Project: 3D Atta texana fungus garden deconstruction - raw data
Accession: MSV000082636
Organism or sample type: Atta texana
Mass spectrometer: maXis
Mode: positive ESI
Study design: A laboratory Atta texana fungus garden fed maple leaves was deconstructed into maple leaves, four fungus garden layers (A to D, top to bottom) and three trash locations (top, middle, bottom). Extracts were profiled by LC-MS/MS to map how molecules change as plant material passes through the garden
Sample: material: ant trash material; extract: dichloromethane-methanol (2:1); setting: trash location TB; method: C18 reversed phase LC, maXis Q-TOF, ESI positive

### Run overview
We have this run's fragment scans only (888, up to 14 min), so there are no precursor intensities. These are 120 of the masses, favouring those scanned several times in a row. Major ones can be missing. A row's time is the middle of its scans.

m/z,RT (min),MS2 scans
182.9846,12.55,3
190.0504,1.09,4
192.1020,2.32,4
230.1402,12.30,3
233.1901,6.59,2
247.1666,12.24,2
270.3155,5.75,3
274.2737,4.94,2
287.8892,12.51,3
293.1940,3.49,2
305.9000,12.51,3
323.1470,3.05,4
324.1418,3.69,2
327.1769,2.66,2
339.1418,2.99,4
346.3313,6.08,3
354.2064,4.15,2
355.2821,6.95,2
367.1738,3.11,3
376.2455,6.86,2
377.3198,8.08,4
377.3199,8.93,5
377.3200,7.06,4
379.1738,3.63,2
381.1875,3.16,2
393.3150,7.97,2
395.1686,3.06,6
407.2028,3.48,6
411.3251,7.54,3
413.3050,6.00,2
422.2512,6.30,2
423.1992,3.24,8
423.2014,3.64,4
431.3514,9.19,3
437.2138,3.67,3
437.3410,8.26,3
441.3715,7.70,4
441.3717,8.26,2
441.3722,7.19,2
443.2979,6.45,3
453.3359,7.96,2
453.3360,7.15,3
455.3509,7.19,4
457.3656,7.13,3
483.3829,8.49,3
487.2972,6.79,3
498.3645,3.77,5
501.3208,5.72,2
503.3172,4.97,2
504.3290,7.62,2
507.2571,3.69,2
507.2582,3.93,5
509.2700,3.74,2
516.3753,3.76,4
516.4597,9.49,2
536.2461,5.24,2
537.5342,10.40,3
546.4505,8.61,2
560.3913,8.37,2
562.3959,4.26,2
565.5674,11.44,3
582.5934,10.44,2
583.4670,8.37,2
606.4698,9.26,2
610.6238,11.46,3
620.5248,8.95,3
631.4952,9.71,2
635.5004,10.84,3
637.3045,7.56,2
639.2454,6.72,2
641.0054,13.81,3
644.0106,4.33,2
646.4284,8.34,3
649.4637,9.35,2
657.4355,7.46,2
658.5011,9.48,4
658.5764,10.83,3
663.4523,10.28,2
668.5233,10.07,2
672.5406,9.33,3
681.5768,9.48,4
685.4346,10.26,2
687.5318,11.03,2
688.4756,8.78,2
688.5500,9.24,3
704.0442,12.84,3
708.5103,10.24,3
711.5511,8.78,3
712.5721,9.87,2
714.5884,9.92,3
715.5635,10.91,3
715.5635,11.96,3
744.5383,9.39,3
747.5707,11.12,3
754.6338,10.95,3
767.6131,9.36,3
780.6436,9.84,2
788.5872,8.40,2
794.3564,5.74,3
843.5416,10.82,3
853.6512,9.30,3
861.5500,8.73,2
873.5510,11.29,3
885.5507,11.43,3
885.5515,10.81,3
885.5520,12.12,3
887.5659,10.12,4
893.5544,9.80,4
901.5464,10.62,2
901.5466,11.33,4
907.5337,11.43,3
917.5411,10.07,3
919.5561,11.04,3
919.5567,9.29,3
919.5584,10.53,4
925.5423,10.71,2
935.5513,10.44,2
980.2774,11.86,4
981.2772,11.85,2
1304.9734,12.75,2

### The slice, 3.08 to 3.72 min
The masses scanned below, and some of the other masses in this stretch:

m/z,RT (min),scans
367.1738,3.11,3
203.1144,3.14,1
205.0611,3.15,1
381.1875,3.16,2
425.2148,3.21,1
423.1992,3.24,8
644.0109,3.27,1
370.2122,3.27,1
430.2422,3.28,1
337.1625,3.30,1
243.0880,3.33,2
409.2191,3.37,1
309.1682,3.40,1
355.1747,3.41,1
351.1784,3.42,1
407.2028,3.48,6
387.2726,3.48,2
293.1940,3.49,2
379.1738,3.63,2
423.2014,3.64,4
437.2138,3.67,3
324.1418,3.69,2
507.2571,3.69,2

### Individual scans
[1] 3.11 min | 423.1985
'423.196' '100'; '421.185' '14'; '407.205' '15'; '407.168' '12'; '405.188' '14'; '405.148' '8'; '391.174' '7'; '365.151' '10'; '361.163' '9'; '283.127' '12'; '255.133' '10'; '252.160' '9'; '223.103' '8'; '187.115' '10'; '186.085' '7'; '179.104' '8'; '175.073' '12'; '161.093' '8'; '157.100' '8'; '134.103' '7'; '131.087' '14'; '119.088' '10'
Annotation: Best ion formula, uncertain: C20H32NaO8+.

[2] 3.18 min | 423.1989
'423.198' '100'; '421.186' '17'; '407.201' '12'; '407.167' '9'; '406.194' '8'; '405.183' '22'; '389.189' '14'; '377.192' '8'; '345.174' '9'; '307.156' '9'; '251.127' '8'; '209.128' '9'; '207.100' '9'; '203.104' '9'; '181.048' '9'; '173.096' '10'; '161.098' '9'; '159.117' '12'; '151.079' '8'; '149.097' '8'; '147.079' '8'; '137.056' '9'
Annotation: Best ion formula, uncertain: C20H32NaO8+.

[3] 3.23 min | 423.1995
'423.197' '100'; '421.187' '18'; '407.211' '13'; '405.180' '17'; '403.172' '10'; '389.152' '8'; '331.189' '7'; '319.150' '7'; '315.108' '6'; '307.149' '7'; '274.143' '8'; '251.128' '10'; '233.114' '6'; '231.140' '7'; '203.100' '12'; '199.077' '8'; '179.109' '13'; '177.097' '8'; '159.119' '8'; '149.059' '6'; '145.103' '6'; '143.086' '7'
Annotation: Best ion formula, uncertain: C20H32NaO8+. A better scan would help confirm this.

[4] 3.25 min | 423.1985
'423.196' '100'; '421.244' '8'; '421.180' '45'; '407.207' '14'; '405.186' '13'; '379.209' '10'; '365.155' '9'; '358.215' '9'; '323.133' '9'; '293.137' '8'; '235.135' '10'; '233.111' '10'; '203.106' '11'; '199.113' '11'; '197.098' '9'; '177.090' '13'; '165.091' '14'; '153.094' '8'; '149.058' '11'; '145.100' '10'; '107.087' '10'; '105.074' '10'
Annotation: Best ion formula, uncertain: C20H32NaO8+.

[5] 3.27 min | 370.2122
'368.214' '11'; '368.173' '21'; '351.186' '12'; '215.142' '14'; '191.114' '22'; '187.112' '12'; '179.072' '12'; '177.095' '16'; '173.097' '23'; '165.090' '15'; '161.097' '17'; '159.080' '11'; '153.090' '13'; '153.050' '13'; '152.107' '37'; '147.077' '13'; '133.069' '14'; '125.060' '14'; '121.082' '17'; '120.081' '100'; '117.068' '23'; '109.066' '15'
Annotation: Best ion formula, uncertain: C21H28N3O3+. Estimated probability 0.60.
Annotated peaks:
- 120.081 C8H10N+
- 125.060 C7H9O2+
- 147.077 C5H11N2O3+
- 152.107 C9H14NO+
- 153.090 C7H11N3O+•
- 159.080 C11H11O+
- 165.090 C10H13O2+
- 173.097 C12H13O+
- 187.112 C13H15O+
- 215.142 C13H17N3+•

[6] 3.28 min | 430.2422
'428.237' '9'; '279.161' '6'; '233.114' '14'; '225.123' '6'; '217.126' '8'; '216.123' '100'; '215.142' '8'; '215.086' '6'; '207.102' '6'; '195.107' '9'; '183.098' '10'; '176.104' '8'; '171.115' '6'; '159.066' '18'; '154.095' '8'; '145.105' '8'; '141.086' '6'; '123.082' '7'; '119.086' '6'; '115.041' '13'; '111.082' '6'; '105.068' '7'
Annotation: Best ion formula, uncertain: C21H36NO8+. Estimated probability 0.55.
Annotated peaks:
- 115.041 C8H5N+•
- 119.086 C9H11+
- 159.066 C7H11O4+
- 207.102 C12H15O3+
- 215.086 C17H11+
- 215.142 C15H19O+
- 216.123 C10H18NO4+

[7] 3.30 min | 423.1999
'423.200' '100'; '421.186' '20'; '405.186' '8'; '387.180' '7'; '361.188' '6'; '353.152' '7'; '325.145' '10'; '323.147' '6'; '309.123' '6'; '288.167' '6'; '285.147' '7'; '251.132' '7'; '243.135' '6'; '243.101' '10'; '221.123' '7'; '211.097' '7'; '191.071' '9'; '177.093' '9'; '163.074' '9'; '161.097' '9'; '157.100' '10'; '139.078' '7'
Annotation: Best ion formula, uncertain: C22H31O8+.

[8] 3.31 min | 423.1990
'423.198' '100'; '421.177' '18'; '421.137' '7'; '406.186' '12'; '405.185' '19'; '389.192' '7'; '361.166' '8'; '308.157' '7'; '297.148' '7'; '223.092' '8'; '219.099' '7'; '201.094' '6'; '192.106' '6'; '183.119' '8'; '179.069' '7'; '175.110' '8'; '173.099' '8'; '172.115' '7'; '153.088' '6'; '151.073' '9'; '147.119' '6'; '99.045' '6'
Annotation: Best ion formula, uncertain: C20H32NaO8+. A better scan would help confirm this.

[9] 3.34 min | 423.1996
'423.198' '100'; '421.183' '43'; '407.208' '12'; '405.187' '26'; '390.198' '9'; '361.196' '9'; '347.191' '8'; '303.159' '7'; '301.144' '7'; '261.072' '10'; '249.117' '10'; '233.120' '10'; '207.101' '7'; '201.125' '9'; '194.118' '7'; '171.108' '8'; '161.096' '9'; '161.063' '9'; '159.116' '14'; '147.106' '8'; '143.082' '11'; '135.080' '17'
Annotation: Best ion formula, uncertain: C20H32NaO8+. A better scan would help confirm this.

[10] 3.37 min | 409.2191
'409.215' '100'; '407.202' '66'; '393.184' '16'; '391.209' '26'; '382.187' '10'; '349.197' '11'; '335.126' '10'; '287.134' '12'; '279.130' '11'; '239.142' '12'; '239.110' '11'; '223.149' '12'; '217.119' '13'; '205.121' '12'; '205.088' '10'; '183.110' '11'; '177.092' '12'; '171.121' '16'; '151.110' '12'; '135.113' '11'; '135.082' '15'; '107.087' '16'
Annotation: Losses from the precursor: H2O to 391.209.

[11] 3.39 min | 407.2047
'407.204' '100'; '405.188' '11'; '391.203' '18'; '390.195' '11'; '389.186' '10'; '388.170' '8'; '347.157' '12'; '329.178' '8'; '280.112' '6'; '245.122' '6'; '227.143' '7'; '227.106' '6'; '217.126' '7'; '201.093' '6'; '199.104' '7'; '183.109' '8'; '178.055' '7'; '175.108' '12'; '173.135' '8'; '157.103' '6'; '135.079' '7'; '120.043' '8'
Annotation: Best ion formula, uncertain: C20H32NaO7+. A better scan would help confirm this.

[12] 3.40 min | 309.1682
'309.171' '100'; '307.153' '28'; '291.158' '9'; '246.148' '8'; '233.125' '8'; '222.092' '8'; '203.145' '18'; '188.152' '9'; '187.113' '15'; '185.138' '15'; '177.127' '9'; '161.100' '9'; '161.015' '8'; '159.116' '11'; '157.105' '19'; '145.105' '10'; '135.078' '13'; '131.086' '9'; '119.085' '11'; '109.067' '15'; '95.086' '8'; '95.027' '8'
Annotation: Best ion formula, uncertain: C17H25O5+. This spectrum alone may not be enough to confirm it.

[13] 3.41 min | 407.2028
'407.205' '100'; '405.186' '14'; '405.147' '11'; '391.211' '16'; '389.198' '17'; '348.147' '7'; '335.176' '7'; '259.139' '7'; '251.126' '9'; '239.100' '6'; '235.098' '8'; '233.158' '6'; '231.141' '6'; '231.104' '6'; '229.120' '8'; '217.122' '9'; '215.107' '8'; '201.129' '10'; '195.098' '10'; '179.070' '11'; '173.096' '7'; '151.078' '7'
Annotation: Best ion formula, uncertain: C20H32NaO7+.

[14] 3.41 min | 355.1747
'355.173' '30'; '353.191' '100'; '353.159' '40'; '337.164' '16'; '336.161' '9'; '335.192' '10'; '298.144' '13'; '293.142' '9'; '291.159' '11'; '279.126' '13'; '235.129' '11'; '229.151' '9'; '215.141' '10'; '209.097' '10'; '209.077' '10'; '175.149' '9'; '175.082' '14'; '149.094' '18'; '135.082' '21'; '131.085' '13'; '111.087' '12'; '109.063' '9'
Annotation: Best ion formula, uncertain: C18H27O7+.

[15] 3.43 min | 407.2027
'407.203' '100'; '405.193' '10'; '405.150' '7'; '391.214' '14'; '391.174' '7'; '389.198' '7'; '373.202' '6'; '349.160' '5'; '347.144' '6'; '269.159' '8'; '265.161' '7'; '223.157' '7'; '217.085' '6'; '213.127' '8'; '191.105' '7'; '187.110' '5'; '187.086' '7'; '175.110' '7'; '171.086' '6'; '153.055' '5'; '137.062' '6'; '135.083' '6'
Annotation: Best ion formula, uncertain: C20H32NaO7+.

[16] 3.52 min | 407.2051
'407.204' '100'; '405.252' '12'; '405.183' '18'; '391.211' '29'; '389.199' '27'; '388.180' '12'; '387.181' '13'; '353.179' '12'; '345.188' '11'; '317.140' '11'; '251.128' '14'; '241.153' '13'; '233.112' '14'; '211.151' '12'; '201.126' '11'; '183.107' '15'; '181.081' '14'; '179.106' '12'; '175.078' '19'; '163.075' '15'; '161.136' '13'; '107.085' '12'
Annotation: Best ion formula, uncertain: C22H31O7+.

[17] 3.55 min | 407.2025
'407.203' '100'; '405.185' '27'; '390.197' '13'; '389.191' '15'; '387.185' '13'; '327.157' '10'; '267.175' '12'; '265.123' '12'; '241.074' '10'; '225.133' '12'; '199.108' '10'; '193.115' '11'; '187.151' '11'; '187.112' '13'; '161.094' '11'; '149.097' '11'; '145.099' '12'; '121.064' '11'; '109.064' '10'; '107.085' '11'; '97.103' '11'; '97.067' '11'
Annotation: Best ion formula, uncertain: C20H32NaO7+. A better scan would help confirm this.

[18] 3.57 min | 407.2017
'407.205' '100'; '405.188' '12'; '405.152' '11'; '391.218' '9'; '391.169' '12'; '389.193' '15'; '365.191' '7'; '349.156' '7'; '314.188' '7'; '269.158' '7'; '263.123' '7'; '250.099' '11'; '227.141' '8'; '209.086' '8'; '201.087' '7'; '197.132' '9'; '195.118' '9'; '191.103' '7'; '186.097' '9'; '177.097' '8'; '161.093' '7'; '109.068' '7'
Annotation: Best ion formula, uncertain: C20H32NaO7+. A better scan would help confirm this.

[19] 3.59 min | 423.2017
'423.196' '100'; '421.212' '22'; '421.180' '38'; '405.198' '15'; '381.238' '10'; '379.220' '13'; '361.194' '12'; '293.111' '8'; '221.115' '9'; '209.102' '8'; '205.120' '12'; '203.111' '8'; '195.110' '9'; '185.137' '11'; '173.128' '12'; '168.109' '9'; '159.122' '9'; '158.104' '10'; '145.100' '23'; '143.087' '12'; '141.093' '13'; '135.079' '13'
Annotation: Fragments with one fitting formula: 173.128 C8H17N2O2+.

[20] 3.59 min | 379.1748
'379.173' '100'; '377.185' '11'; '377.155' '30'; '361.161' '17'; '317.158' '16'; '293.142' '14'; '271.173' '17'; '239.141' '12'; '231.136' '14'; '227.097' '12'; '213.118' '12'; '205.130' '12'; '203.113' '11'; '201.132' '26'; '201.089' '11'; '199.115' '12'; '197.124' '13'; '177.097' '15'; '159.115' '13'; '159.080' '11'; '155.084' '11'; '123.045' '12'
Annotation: Best ion formula, uncertain: C20H27O7+. A better scan would help confirm this. Some main peaks are unassigned, so the spectrum may be mixed.

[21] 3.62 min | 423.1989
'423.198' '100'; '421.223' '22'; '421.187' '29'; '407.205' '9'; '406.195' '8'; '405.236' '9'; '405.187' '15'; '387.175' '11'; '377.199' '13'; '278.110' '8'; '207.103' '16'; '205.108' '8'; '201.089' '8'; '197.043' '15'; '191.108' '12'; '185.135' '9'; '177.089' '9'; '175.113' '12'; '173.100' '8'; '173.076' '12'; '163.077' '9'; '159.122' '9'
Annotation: Best ion formula, uncertain: C20H32NaO8+.

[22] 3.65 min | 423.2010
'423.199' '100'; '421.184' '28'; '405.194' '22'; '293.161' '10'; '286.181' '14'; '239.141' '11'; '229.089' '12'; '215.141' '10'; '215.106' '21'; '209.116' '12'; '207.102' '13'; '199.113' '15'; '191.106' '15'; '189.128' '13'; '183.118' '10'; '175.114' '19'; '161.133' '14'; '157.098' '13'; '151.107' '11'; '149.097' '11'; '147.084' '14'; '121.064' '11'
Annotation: Best ion formula, uncertain: C22H31O8+. A better scan would help confirm this.

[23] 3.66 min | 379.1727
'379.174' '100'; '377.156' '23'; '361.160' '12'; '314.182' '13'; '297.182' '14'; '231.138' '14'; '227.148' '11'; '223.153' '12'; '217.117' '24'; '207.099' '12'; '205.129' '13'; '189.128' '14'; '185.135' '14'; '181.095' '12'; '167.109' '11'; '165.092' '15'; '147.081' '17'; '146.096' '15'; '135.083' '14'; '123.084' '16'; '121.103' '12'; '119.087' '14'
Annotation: Best ion formula, uncertain: C20H27O7+. A better scan would help confirm this.

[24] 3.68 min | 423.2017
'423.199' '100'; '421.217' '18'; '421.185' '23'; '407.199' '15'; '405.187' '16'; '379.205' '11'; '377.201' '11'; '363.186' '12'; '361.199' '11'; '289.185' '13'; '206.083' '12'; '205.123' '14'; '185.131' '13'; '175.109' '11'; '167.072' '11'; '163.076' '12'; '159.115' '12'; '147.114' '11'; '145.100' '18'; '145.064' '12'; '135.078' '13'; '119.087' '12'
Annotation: Best ion formula, uncertain: C22H31O8+.

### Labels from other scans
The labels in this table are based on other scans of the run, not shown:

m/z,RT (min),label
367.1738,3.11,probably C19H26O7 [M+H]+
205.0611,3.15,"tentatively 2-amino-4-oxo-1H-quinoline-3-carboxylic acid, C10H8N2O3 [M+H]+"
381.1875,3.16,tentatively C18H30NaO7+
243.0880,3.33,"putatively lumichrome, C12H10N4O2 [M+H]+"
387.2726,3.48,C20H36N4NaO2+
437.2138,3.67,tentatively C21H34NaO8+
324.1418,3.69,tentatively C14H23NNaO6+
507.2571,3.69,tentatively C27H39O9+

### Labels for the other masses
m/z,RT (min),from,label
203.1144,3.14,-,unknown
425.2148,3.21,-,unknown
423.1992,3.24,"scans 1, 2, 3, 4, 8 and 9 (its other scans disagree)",tentatively C20H32NaO8+
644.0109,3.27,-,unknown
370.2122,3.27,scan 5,tentatively C21H28N3O3+
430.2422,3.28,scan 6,tentatively C21H36NO8+
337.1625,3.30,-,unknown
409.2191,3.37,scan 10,unknown
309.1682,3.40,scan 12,tentatively C17H25O5+
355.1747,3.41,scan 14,tentatively C18H27O7+
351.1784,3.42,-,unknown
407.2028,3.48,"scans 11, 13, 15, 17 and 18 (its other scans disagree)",tentatively C20H32NaO7+
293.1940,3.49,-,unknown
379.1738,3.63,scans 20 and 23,tentatively C20H27O7+ (the spectrum may be mixed)
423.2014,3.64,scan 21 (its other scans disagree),tentatively C20H32NaO8+